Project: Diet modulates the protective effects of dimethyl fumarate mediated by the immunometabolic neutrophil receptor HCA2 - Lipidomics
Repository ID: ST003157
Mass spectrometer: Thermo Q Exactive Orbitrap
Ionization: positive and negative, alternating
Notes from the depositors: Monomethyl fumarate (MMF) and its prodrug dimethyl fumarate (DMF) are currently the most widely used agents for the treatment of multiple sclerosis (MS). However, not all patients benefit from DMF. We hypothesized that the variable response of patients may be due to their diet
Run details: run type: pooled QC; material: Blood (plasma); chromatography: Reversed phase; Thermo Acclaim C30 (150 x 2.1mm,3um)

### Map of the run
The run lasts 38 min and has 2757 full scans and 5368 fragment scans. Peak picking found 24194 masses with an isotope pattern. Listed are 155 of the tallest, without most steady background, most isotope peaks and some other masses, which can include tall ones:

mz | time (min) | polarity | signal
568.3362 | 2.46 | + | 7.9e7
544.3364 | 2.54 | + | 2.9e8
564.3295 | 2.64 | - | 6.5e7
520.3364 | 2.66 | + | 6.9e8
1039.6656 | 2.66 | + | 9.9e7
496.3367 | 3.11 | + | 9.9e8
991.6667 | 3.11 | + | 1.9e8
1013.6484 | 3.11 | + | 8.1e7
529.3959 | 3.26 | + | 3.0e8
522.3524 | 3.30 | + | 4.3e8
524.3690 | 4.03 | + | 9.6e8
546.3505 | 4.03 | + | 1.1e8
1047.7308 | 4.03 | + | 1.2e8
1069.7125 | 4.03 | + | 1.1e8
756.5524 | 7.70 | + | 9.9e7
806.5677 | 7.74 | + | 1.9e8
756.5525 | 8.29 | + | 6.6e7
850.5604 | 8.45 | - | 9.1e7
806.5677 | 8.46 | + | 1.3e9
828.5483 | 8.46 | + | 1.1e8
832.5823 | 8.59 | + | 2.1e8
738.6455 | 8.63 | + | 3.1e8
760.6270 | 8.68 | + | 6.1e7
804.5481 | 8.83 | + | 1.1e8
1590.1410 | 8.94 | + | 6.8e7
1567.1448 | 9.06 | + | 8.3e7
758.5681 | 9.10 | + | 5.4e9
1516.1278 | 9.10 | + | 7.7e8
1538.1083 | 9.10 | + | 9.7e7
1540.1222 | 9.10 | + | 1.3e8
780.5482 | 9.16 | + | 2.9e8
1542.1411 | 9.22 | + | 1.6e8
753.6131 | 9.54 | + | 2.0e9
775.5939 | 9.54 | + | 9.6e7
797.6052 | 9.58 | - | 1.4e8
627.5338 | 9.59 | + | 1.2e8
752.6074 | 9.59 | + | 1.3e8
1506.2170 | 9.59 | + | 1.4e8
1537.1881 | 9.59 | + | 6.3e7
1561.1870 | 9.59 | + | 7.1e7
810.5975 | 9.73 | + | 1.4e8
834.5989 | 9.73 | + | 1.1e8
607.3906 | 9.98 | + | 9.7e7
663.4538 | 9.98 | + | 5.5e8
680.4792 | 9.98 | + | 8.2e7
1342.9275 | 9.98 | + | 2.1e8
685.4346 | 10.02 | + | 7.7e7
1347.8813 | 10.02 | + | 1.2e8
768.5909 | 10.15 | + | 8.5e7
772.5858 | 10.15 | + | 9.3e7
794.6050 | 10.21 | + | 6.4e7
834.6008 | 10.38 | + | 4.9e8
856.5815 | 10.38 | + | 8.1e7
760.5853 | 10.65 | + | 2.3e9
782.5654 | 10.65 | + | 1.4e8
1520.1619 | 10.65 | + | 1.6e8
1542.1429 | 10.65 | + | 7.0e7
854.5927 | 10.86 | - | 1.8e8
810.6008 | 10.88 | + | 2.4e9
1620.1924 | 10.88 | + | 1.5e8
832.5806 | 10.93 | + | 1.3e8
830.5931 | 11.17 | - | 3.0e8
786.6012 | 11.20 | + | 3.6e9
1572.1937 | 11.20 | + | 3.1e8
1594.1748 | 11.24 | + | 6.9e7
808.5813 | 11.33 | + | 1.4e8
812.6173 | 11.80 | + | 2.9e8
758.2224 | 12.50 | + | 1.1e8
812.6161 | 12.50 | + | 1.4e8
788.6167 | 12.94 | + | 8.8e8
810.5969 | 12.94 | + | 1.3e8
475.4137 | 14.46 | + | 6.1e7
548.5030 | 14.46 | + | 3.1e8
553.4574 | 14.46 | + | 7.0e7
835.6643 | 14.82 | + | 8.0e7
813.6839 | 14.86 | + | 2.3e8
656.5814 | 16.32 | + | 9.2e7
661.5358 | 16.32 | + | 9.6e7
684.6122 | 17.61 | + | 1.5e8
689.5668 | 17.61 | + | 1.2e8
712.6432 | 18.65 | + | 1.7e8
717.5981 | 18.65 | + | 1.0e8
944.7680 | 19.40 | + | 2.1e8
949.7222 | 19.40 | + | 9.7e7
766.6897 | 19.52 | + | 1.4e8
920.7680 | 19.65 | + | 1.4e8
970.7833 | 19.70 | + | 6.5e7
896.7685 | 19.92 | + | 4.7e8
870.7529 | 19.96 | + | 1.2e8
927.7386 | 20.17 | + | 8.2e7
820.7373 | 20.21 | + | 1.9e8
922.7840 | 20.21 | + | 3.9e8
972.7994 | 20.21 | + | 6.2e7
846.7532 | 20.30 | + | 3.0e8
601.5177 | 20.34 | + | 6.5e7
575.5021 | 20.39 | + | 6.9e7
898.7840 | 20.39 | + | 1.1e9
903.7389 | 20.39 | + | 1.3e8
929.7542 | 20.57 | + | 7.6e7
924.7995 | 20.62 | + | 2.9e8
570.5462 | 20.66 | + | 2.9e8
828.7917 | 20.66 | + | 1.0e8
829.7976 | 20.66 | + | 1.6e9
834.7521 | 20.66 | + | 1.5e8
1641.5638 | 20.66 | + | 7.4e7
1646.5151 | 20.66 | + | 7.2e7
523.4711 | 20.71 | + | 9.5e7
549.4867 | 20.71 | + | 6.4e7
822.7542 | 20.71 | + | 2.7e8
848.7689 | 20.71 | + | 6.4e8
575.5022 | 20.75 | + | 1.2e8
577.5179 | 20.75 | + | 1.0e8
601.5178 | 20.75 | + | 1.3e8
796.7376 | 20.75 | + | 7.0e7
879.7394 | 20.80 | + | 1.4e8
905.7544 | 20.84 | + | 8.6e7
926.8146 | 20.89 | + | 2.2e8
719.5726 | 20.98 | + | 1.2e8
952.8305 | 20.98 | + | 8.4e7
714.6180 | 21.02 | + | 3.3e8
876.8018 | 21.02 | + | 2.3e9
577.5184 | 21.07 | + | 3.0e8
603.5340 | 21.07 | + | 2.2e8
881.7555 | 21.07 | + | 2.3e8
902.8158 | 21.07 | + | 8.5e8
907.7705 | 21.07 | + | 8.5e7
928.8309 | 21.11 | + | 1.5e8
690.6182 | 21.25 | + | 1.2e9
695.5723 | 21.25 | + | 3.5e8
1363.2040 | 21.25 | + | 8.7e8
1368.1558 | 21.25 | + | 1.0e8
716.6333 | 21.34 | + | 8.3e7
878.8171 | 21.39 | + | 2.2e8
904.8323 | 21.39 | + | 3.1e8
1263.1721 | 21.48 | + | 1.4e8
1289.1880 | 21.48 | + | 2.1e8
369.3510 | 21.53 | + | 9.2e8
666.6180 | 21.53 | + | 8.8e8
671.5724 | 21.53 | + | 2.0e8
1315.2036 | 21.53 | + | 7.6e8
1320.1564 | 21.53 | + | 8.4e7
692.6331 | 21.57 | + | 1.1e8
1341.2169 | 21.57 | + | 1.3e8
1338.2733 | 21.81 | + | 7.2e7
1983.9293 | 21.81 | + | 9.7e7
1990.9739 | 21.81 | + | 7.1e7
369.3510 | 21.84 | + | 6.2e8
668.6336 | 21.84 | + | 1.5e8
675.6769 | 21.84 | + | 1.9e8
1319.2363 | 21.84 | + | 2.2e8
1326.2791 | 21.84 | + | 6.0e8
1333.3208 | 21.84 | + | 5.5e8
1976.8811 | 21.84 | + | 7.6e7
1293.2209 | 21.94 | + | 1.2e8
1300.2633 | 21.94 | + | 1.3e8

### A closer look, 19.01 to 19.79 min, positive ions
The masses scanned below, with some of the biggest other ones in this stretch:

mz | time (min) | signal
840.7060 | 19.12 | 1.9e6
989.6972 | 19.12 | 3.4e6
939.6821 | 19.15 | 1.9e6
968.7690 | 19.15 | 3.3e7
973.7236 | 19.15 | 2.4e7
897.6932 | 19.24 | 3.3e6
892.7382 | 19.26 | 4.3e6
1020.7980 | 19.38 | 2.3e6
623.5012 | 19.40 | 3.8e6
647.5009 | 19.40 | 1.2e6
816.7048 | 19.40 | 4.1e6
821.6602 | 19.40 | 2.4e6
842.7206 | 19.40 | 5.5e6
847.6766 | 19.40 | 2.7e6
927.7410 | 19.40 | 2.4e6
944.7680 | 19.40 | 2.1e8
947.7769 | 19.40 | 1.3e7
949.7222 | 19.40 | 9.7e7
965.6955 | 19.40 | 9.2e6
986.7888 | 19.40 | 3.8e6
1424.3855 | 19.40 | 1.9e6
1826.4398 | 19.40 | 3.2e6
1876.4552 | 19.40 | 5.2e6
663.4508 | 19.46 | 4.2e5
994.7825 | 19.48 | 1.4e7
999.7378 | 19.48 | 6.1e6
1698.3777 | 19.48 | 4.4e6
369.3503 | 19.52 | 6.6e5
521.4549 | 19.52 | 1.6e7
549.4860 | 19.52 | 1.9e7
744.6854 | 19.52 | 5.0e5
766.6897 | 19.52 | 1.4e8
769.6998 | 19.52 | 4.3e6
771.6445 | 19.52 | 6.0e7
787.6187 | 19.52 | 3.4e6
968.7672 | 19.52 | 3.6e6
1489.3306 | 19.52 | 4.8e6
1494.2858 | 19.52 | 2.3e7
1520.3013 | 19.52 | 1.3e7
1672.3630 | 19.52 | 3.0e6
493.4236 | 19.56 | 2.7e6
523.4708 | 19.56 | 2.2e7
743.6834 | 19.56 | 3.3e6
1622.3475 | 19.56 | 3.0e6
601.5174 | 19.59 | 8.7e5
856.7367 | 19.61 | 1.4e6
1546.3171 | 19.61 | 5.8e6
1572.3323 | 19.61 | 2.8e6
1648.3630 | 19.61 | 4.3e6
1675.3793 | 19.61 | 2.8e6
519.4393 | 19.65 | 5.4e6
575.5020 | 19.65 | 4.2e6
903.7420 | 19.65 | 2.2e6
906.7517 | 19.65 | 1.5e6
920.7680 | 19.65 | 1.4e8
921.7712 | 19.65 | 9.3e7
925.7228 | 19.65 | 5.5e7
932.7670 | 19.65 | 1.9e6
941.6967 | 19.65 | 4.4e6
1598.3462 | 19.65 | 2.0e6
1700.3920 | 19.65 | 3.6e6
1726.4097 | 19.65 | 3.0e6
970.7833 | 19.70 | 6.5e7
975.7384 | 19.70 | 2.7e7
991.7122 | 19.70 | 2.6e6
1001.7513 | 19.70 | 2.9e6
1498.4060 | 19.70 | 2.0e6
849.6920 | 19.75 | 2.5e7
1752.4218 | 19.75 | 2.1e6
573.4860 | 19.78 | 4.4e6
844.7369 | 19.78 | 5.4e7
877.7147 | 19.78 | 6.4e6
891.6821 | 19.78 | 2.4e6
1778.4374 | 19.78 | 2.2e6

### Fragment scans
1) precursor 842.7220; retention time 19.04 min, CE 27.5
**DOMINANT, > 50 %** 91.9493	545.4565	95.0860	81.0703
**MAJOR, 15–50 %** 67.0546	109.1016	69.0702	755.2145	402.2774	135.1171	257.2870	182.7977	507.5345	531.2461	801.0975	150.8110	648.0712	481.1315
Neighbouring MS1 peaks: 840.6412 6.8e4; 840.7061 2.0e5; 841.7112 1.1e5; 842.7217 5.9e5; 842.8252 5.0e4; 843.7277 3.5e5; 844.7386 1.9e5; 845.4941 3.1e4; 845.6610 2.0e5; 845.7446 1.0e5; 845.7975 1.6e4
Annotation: Composition C53H96NO6+; not identified further. Likely class: Glycerolipids.
Peaks: 67.0546 C5H7+; 69.0702 C5H9+; 81.0703 C6H9+; 95.0860 C7H11+; 109.1016 C8H13+; 135.1171 C10H15+; 545.4565 C35H61O4+

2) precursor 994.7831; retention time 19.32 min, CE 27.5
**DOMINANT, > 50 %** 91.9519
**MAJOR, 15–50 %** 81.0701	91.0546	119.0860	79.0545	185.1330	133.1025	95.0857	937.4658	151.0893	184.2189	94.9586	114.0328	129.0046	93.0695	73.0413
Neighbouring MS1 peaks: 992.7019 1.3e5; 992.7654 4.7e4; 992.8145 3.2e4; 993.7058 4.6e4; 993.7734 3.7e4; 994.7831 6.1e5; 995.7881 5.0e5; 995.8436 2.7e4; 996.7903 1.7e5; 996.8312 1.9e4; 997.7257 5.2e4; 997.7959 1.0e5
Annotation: Best ion formula, uncertain: C65H104NO6+. Likely class: Glycerolipids.
Peaks: 79.0545 C6H7+; 81.0701 C6H9+; 91.0546 C7H7+; 93.0695 C7H9+; 95.0857 C7H11+; 119.0860 C9H11+; 133.1025 C10H13+; 185.1330 C14H17+

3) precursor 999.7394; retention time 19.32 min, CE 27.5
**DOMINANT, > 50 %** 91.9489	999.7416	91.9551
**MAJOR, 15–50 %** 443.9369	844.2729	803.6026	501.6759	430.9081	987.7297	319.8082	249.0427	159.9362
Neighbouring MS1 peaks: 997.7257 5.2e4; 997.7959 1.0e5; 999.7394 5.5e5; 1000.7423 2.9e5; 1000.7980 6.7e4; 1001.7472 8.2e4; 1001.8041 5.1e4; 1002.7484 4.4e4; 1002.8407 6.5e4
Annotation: Best ion formula, uncertain: C65H100NaO6+. Another ion of the same compound would help confirm this. Some main peaks are unassigned, so the spectrum may be mixed.

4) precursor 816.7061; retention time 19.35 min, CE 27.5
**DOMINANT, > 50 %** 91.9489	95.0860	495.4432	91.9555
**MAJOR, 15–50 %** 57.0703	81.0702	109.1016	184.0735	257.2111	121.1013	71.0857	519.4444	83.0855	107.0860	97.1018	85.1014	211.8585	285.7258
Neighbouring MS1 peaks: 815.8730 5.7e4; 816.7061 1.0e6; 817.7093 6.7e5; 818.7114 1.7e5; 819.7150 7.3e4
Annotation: Composition C51H94NO6+; not identified further. Likely class: Glycerolipids. This scan alone may not settle the call.
Peaks: 57.0703 C4H9+; 71.0857 C5H11+; 81.0702 C6H9+; 83.0855 C6H11+; 85.1014 C6H13+; 95.0860 C7H11+; 97.1018 C7H13+; 107.0860 C8H11+; 109.1016 C8H13+; 121.1013 C9H13+; 257.2111 C15H29O3+; 495.4432 C31H59O4+; 519.4444 C33H59O4+

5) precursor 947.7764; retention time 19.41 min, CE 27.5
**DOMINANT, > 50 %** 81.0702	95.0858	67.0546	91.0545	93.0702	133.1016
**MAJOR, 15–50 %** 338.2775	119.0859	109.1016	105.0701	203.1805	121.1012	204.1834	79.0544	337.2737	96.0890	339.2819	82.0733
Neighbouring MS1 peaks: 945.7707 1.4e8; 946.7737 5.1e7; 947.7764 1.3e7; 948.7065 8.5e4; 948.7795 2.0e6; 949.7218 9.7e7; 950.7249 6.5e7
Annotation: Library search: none. No confident formula.

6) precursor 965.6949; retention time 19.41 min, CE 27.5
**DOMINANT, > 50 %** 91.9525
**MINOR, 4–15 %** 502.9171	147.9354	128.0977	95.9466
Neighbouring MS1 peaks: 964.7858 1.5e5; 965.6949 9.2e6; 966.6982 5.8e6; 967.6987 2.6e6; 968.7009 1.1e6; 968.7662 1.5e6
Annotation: Composition C61H98KO6+; not identified further. Another ion of the same compound would help confirm this. Some main peaks are unassigned, so the spectrum may be mixed.

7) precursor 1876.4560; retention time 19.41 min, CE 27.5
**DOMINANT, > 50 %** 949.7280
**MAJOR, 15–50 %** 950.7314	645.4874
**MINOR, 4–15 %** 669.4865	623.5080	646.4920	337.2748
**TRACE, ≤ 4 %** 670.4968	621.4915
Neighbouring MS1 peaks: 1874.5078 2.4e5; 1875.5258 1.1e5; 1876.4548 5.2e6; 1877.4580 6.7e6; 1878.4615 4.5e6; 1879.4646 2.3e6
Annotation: Appears at about the same time as scan 6, and the two masses fit one molecule, C61H98O6, as [M+K]+ there and [2M+Na]+ here. That would make the ion C122H196NaO12+.

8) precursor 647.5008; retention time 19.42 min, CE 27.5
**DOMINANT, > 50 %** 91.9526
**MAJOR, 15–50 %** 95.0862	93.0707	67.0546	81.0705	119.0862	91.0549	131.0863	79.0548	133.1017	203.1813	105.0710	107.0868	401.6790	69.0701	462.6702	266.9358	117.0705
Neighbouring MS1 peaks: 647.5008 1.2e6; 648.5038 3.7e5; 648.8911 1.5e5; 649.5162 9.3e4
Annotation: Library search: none. No confident formula.

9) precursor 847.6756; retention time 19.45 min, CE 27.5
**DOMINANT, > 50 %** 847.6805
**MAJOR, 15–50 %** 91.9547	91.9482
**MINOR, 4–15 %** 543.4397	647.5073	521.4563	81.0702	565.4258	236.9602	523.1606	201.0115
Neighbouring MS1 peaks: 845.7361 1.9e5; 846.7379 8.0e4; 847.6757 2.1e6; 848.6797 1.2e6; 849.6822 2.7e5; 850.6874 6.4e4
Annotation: Composition C53H92NaO6+; not identified further. Another ion of the same compound would help confirm this.

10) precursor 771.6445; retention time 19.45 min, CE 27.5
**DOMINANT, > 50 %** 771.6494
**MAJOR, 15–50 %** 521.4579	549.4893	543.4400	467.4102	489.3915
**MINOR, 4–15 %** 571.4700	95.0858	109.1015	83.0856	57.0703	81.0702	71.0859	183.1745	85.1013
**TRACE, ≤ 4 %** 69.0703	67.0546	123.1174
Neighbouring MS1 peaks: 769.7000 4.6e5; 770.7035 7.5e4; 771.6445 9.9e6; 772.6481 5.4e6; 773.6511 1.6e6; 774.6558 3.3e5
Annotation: Ion C47H88NaO6+, likely [M+Na]+ of C47H88O6; structure open. Likely class: Glycerolipids.
Peaks: 57.0703 C4H9+; 67.0546 C5H7+; 69.0703 C5H9+; 71.0859 C5H11+; 81.0702 C6H9+; 83.0856 C6H11+; 85.1013 C6H13+; 95.0858 C7H11+; 109.1015 C8H13+; 123.1174 C9H15+; 183.1745 C12H23O+; 543.4400 C33H60NaO4+; 571.4700 C35H64NaO4+; 771.6494 precursor

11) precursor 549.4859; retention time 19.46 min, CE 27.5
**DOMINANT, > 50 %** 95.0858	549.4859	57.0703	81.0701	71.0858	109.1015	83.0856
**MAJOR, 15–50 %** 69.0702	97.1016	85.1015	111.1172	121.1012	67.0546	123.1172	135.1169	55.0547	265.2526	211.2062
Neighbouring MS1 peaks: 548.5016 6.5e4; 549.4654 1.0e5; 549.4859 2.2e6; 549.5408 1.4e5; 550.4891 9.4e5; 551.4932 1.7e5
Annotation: Ion C35H65O4+, likely [M+H-H2O]+ of C35H66O5; structure open. Likely class: Glycerolipids.
Peaks: 55.0547 C4H7+; 57.0703 C4H9+; 67.0546 C5H7+; 69.0702 C5H9+; 71.0858 C5H11+; 81.0701 C6H9+; 83.0856 C6H11+; 85.1015 C6H13+; 95.0858 C7H11+; 97.1016 C7H13+; 109.1015 C8H13+; 111.1172 C8H15+; 121.1012 C9H13+; 123.1172 C9H15+; 135.1169 C10H15+; 211.2062 C14H27O+; 265.2526 C18H33O+; 549.4859 precursor

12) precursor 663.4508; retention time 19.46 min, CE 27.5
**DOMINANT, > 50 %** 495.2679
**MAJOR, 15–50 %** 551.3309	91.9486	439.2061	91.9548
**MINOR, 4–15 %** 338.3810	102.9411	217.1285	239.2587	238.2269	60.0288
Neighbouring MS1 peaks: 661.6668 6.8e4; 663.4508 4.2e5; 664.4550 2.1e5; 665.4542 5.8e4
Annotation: [M+H]+ of C42H63O4P; a weak lead is Tris(2,4-di-tert-butylphenyl)phosphate, CC(C)(C)c1ccc(OP(=O)(Oc2ccc(C(C)(C)C)cc2C(C)(C)C)Oc2ccc(C(C)(C)C)cc2C(C)(C)C)c(C(C)(C)C)c1 or something close to it. The call may need more than this one scan.
Peaks: 439.2061 C26H32O4P+; 495.2679 C30H40O4P+ (loss of C12H24); 551.3309 C34H48O4P+ (loss of C8H16)
Candidates for C42H63O4P [M+H]+, with the chance of each: 0.43 Tris(2,4-di-tert-butylphenyl)phosphate, CC(C)(C)c1ccc(OP(=O)(Oc2ccc(C(C)(C)C)cc2C(C)(C)C)Oc2ccc(C(C)(C)C)cc2C(C)(C)C)c(C(C)(C)C)c1; 0.04 tris(3,5-ditert-butylphenyl) phosphate, CC(C)(C)c1cc(OP(=O)(Oc2cc(C(C)(C)C)cc(C(C)(C)C)c2)Oc2cc(C(C)(C)C)cc(C(C)(C)C)c2)cc(C(C)(C)C)c1; 0.53 other

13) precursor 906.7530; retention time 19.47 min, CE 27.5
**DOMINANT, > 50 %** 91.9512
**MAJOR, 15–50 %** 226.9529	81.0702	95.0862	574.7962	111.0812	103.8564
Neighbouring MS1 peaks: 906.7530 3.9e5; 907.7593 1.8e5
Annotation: Best ion formula, uncertain: C58H100NO6+. Some main peaks are unassigned, so the spectrum may be mixed.

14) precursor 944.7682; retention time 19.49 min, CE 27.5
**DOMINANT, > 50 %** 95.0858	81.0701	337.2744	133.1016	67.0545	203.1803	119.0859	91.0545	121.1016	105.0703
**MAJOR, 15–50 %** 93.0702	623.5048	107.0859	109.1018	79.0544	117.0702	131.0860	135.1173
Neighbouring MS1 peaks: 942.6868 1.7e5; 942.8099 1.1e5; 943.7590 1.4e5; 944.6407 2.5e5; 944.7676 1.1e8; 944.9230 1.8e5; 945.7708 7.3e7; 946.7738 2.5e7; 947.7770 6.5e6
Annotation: Comes out with scan 6, and together they fit one molecule, C61H98O6, as [M+K]+ there and [M+NH4]+ here. [M+NH4]+ of TG 58:10, C61H98O6 (rule-based lipid annotation).
Peaks: 67.0545 C5H7+; 79.0544 C6H7+; 81.0701 C6H9+; 91.0545 C7H7+; 93.0702 C7H9+; 95.0858 C7H11+; 105.0703 C8H9+; 107.0859 C8H11+; 109.1018 C8H13+; 117.0702 C9H9+; 119.0859 C9H11+; 121.1016 C9H13+; 131.0860 C10H11+; 133.1016 C10H13+; 135.1173 C10H15+; 203.1803 C15H23+; 337.2744 C21H37O3+; 623.5048 C41H67O4+

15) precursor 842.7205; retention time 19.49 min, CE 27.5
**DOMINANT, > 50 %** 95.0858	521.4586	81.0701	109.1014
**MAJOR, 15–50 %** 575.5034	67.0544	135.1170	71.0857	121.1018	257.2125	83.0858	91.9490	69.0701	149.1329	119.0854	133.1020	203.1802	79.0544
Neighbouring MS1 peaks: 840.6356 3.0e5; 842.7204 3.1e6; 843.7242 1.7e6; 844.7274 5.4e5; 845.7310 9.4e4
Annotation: Best ion formula, uncertain: C53H96NO6+.
Peaks: 67.0544 C5H7+; 69.0701 C5H9+; 71.0857 C5H11+; 79.0544 C6H7+; 81.0701 C6H9+; 83.0858 C6H11+; 95.0858 C7H11+; 109.1014 C8H13+; 119.0854 C9H11+; 121.1018 C9H13+; 133.1020 C10H13+; 135.1170 C10H15+; 149.1329 C11H17+; 203.1802 C15H23+; 257.2125 C15H29O3+; 521.4586 C33H61O4+; 575.5034 C37H67O4+

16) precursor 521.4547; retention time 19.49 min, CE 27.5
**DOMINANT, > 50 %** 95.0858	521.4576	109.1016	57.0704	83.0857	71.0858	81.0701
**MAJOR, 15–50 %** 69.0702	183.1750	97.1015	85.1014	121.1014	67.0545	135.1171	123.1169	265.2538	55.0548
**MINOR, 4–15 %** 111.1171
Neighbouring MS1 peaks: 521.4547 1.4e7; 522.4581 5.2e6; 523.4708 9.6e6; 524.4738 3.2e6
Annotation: Ion C33H61O4+, likely [M+H-H2O]+ of C33H62O5; structure open. Likely class: Glycerolipids.
Peaks: 55.0548 C4H7+; 57.0704 C4H9+; 67.0545 C5H7+; 69.0702 C5H9+; 71.0858 C5H11+; 81.0701 C6H9+; 83.0857 C6H11+; 85.1014 C6H13+; 95.0858 C7H11+; 97.1015 C7H13+; 109.1016 C8H13+; 111.1171 C8H15+; 121.1014 C9H13+; 123.1169 C9H15+; 135.1171 C10H15+; 183.1750 C12H23O+; 265.2538 C18H33O+; 521.4576 precursor

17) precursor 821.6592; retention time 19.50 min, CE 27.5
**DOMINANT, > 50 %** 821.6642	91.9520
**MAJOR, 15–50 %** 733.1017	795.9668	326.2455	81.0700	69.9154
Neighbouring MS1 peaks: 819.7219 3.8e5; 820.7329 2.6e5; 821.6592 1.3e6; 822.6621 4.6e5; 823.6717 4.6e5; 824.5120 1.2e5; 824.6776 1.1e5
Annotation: Best ion formula, uncertain: C51H90NaO6+. This scan alone may not settle the call. Some main peaks are unassigned, so the spectrum may be mixed.

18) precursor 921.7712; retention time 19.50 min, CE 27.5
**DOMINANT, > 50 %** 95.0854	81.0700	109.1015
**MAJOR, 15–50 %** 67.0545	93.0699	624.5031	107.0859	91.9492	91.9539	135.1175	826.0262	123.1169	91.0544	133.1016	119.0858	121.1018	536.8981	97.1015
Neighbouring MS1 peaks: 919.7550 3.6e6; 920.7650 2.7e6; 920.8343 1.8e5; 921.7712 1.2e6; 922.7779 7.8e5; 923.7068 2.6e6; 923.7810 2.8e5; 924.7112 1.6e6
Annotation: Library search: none. No confident formula.

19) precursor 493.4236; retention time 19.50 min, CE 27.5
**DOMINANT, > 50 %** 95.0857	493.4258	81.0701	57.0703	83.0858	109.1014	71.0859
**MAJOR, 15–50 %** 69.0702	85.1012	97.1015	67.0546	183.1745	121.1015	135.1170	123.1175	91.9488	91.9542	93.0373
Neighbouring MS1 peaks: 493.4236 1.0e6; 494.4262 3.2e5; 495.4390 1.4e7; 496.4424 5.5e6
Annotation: Best ion formula, uncertain: C31H57O4+.
Peaks: 57.0703 C4H9+; 67.0546 C5H7+; 69.0702 C5H9+; 71.0859 C5H11+; 81.0701 C6H9+; 83.0858 C6H11+; 85.1012 C6H13+; 95.0857 C7H11+; 97.1015 C7H13+; 109.1014 C8H13+; 121.1015 C9H13+; 123.1175 C9H15+; 135.1170 C10H15+; 183.1745 C12H23O+; 493.4258 precursor

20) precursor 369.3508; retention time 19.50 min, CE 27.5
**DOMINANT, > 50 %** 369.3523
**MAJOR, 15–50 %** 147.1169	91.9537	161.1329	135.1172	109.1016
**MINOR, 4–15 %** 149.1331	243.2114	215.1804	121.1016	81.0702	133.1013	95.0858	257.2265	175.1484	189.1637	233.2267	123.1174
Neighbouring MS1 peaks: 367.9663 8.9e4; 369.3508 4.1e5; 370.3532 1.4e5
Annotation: Composition C27H45+; not identified further. Likely class: Steroids and steroid derivatives.
Peaks: 81.0702 C6H9+; 95.0858 C7H11+; 109.1016 C8H13+; 121.1016 C9H13+; 123.1174 C9H15+; 133.1013 C10H13+; 135.1172 C10H15+; 147.1169 C11H15+; 149.1331 C11H17+; 161.1329 C12H17+; 175.1484 C13H19+ (loss of C14H26); 189.1637 C14H21+ (loss of C13H24); 215.1804 C16H23+ (loss of C11H22); 233.2267 C17H29+ (loss of C10H16); 243.2114 C18H27+ (loss of C9H18); 257.2265 C19H29+ (loss of C8H16); 369.3523 precursor
Candidates, with the chance of each: 0.20 Cholesterol, CC(C)CCCC(C)C1CCC2C3CC=C4CC(O)CCC4(C)C3CCC12C as [M+H-H2O]+; 0.07 CC(C)CCCC(C)C1CCC2C3CCC4CC(O)CC(O)C4(C)C3CCC12C as [M+H-2H2O]+; 0.07 5-beta-cholestan-3-beta,6-beta-diol, CC(C)CCCC(C)C1CCC2C3CC(O)C4CC(O)CCC4(C)C3CCC12C as [M+H-2H2O]+; 0.05 15alpha-Hydroxycholestane, CC(C)CCCC(C)C1CC(O)C2C3CCC4CC(O)CCC4(C)C3CCC12C as [M+H-2H2O]+; 0.05 5beta-cholestane-3alpha,7alpha-diol, CC(C)CCCC(C)C1CCC2C3C(O)CC4CC(O)CCC4(C)C3CCC12C as [M+H-2H2O]+; 0.56 other

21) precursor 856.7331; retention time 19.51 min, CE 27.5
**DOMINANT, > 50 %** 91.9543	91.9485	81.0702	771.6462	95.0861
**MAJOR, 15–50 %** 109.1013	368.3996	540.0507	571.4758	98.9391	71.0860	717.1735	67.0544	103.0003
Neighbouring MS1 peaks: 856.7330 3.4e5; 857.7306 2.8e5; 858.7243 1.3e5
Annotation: Best ion formula, uncertain: C54H98NO6+. The call may need more than this one scan.
Peaks: 67.0544 C5H7+; 71.0860 C5H11+; 81.0702 C6H9+; 95.0861 C7H11+; 109.1013 C8H13+; 571.4758 C37H63O4+; 771.6462 C49H87O6+ (loss of C5H11N)

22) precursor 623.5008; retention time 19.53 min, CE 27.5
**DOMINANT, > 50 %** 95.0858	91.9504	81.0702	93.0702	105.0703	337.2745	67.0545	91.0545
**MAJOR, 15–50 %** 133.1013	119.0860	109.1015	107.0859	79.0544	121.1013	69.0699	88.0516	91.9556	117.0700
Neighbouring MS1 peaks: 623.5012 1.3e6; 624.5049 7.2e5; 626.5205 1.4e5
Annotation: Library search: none. No confident formula.

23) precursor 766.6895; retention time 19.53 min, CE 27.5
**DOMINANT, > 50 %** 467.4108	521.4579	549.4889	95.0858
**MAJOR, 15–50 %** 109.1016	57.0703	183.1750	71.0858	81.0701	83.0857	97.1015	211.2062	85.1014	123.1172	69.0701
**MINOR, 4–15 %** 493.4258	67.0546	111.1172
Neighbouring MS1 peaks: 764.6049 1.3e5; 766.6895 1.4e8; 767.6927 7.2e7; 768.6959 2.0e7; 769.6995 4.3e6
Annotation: Appears at about the same time as scan 10, and together they fit one molecule, C47H88O6, as [M+Na]+ there and [M+NH4]+ here. Lipid: TG 44:1 (C47H88O6, [M+NH4]+).
Peaks: 57.0703 C4H9+; 67.0546 C5H7+; 69.0701 C5H9+; 71.0858 C5H11+; 81.0701 C6H9+; 83.0857 C6H11+; 85.1014 C6H13+; 95.0858 C7H11+; 97.1015 C7H13+; 109.1016 C8H13+; 111.1172 C8H15+; 123.1172 C9H15+; 183.1750 C12H23O+; 211.2062 C14H27O+; 467.4108 C29H55O4+; 493.4258 C31H57O4+; 521.4579 C33H61O4+; 549.4889 C35H65O4+

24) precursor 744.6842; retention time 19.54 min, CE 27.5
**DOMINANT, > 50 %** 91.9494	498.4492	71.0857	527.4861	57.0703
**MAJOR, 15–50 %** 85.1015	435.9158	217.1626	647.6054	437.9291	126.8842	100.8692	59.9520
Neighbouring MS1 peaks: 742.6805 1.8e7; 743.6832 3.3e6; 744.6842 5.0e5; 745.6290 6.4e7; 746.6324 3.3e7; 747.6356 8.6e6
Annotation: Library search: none. No confident formula.

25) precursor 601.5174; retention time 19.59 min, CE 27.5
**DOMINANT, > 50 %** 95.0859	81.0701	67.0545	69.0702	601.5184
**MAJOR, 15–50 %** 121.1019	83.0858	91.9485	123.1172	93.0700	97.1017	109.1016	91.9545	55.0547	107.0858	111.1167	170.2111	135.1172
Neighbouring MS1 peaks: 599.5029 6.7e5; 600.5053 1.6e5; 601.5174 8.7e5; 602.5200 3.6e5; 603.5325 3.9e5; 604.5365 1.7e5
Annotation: Ion C39H69O4+, likely [M+H-H2O]+ of C39H70O5; structure open.
Peaks: 55.0547 C4H7+; 67.0545 C5H7+; 69.0702 C5H9+; 81.0701 C6H9+; 83.0858 C6H11+; 93.0700 C7H9+; 95.0859 C7H11+; 97.1017 C7H13+; 107.0858 C8H11+; 109.1016 C8H13+; 111.1167 C8H15+; 121.1019 C9H13+; 123.1172 C9H15+; 135.1172 C10H15+; 601.5184 precursor

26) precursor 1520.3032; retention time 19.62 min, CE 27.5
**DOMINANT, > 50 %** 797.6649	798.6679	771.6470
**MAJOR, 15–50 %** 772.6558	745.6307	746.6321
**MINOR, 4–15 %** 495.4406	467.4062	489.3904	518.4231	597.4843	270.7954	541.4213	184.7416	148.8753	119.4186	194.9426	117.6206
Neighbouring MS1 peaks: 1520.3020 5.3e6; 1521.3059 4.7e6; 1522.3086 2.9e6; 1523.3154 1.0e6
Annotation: Appears at about the same time as scan 23, and the two masses fit one molecule, C47H88O6, as [M+NH4]+ there and [2M+Na]+ here. The ion is then C94H176NaO12+.

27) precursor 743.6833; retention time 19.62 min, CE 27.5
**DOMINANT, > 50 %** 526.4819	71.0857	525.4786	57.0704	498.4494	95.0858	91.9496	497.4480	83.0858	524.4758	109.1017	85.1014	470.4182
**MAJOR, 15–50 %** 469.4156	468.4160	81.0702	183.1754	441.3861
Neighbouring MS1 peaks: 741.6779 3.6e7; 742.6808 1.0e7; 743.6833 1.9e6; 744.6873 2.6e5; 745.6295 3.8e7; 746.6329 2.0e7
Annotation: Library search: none. Formula candidates: C44H91N2O6+ 0.13.

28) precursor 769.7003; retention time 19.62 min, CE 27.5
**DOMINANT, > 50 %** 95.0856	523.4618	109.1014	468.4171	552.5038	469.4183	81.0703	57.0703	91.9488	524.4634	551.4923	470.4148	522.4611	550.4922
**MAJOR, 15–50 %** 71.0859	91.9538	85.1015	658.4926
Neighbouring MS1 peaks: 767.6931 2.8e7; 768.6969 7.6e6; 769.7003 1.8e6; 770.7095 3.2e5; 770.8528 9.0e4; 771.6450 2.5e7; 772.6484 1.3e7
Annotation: Best ion formula, uncertain: C46H93N2O6+. Another ion of the same compound would help confirm this.
Peaks: 57.0703 C4H9+; 71.0859 C5H11+; 81.0703 C6H9+; 85.1015 C6H13+; 95.0856 C7H11+; 109.1014 C8H13+; 552.5038 C34H66NO4+

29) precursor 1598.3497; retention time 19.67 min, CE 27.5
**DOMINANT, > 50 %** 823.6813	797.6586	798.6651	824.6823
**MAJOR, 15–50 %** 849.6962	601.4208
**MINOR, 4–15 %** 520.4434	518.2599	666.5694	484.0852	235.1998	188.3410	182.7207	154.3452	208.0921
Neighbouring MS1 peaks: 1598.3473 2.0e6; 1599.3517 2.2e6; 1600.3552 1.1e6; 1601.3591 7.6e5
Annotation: Best ion formula, uncertain: C102H181O12+. Another ion of the same compound would help confirm this. Some main peaks are unassigned, so the spectrum may be mixed.

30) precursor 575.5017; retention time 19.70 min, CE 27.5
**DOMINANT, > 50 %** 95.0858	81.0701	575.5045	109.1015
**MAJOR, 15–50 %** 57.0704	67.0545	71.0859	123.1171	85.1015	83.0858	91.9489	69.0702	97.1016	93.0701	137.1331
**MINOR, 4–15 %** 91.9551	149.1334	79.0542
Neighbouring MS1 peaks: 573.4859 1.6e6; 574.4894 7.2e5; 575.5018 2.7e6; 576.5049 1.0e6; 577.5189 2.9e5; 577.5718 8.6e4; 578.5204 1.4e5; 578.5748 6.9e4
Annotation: Composition C37H67O4+; not identified further.
Peaks: 57.0704 C4H9+; 67.0545 C5H7+; 69.0702 C5H9+; 71.0859 C5H11+; 79.0542 C6H7+; 81.0701 C6H9+; 83.0858 C6H11+; 85.1015 C6H13+; 93.0701 C7H9+; 95.0858 C7H11+; 97.1016 C7H13+; 109.1015 C8H13+; 123.1171 C9H15+; 137.1331 C10H17+; 149.1334 C11H17+; 575.5045 precursor

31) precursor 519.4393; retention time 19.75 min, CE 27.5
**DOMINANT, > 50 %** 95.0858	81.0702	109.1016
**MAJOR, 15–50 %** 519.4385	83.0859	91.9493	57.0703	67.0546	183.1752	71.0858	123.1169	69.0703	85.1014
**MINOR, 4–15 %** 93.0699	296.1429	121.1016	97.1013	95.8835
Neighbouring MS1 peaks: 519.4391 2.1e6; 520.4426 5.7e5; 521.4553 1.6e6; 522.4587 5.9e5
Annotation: Best ion formula, uncertain: C33H59O4+.
Peaks: 57.0703 C4H9+; 67.0546 C5H7+; 69.0703 C5H9+; 71.0858 C5H11+; 81.0702 C6H9+; 83.0859 C6H11+; 85.1014 C6H13+; 93.0699 C7H9+; 95.0858 C7H11+; 97.1013 C7H13+; 109.1016 C8H13+; 121.1016 C9H13+; 123.1169 C9H15+; 183.1752 C12H23O+; 519.4385 precursor

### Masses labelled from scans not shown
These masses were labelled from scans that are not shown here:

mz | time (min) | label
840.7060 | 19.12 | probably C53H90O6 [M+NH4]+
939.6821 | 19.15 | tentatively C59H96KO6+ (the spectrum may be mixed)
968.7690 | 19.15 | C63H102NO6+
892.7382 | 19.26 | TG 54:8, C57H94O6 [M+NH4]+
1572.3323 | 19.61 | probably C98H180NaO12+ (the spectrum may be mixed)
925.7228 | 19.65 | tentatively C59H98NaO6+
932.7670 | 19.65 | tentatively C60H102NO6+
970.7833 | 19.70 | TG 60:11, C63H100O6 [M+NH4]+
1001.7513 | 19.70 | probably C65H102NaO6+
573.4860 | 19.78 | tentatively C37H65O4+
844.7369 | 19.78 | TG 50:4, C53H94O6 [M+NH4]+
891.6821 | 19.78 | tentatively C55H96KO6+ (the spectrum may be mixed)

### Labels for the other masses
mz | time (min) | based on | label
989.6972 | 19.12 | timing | probably [M+K]+ of the molecule that gives 968.7690 (C63H98O6)
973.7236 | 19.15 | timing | probably [M+Na]+ of the molecule that gives 968.7690 (C63H98O6)
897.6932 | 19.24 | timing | probably [M+Na]+ of the molecule that gives 892.7382 (TG 54:8)
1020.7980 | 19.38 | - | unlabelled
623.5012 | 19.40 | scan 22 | unlabelled
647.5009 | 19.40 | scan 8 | unlabelled
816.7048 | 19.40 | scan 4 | probably C51H94NO6+
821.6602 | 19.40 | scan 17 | tentatively C51H90NaO6+ (the spectrum may be mixed)
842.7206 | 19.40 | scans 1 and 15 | C53H96NO6+
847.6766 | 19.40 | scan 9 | probably C53H92NaO6+
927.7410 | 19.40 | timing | probably [M+H]+ of the molecule that gives 944.7680 (TG 58:10)
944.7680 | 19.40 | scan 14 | TG 58:10, C61H98O6 [M+NH4]+
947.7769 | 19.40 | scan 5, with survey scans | probably an isotope peak of 944.7680
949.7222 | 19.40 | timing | probably [M+Na]+ of the molecule that gives 944.7680 (TG 58:10)
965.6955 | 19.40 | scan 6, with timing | probably [M+K]+ of the molecule that gives 944.7680 (TG 58:10)
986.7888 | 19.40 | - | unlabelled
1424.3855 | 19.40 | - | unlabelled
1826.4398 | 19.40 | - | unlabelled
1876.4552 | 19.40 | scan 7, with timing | probably [2M+Na]+ of the molecule that gives 944.7680 (TG 58:10)
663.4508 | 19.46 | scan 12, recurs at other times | tentatively Tris(2,4-di-tert-butylphenyl)phosphate or an isomer, C42H63O4P [M+H]+, usually a lab contaminant (perhaps background, or a peak's tail)
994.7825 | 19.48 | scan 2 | tentatively C65H104NO6+
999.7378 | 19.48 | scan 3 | tentatively C65H100NaO6+ (the spectrum may be mixed)
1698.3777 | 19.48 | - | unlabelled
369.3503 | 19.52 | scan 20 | C27H45+
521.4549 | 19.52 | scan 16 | probably C33H62O5 [M+H-H2O]+
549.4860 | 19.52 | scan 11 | probably C35H66O5 [M+H-H2O]+
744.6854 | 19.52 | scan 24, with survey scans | probably an isotope peak of 740.6744
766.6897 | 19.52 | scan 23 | TG 44:1, C47H88O6 [M+NH4]+
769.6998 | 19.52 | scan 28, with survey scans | probably an isotope peak of 766.6897, and not the ion that its scan alone suggests
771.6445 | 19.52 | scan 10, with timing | probably [M+Na]+ of the molecule that gives 766.6897 (TG 44:1)
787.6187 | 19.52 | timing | probably [M+K]+ of the molecule that gives 766.6897 (TG 44:1)
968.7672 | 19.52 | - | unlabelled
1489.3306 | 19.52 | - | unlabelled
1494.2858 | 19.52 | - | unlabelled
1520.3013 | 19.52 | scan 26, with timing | probably [2M+Na]+ of the molecule that gives 766.6897 (TG 44:1)
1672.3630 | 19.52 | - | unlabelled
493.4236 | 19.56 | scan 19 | tentatively C31H57O4+
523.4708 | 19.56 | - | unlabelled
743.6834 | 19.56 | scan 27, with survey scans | probably an isotope peak of 740.6744
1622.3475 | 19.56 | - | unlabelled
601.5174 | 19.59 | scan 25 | probably C39H70O5 [M+H-H2O]+
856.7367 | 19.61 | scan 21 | tentatively C54H98NO6+
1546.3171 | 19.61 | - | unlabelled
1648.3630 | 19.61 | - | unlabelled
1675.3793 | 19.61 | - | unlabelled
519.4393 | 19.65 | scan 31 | tentatively C33H59O4+
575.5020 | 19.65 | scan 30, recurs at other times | C37H67O4+ (perhaps background, or a peak's tail)
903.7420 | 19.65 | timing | probably [M+H]+ of the molecule that gives 925.7228 (tentatively C59H98O6)
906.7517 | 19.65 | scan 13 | tentatively C58H100NO6+ (the spectrum may be mixed)
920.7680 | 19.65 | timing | probably [M+NH4]+ of the molecule that gives 925.7228 (tentatively C59H98O6)
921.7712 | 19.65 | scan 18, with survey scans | probably an isotope peak of 920.7680
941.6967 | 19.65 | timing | probably [M+K]+ of the molecule that gives 925.7228 (tentatively C59H98O6)
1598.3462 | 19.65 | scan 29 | tentatively C102H181O12+ (the spectrum may be mixed)
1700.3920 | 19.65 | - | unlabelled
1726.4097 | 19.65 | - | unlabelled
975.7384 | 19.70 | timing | probably [M+Na]+ of the molecule that gives 970.7833 (TG 60:11)
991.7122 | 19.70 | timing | probably [M+K]+ of the molecule that gives 970.7833 (TG 60:11)
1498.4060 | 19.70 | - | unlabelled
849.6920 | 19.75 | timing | probably [M+Na]+ of the molecule that gives 844.7369 (TG 50:4)
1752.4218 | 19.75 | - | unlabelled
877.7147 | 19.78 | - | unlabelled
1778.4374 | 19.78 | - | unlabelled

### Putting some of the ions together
- At 19.15 min, 3 masses probably come from one molecule, C63H98O6: 968.7690 [M+NH4]+, 973.7236 [M+Na]+ and 989.6972 [M+K]+.
- At 19.26 min, 2 masses probably come from one molecule, TG 54:8 (C57H94O6): 892.7382 [M+NH4]+ and 897.6932 [M+Na]+.
- At 19.40 min, 5 masses probably come from one molecule, TG 58:10 (C61H98O6): 944.7680 [M+NH4]+, 927.7410 [M+H]+, 949.7222 [M+Na]+, 965.6955 [M+K]+ and 1876.4552 [2M+Na]+.
- At 19.52 min, 4 masses probably come from one molecule, TG 44:1 (C47H88O6): 766.6897 [M+NH4]+, 771.6445 [M+Na]+, 787.6187 [M+K]+ and 1520.3013 [2M+Na]+.
- At 19.65 min, 4 masses probably come from one molecule, C59H98O6: 925.7228 [M+Na]+, 903.7420 [M+H]+, 920.7680 [M+NH4]+ and 941.6967 [M+K]+.
- At 19.70 min, 3 masses probably come from one molecule, TG 60:11 (C63H100O6): 970.7833 [M+NH4]+, 975.7384 [M+Na]+ and 991.7122 [M+K]+.
- At 19.78 min, 2 masses probably come from one molecule, TG 50:4 (C53H94O6): 844.7369 [M+NH4]+ and 849.6920 [M+Na]+.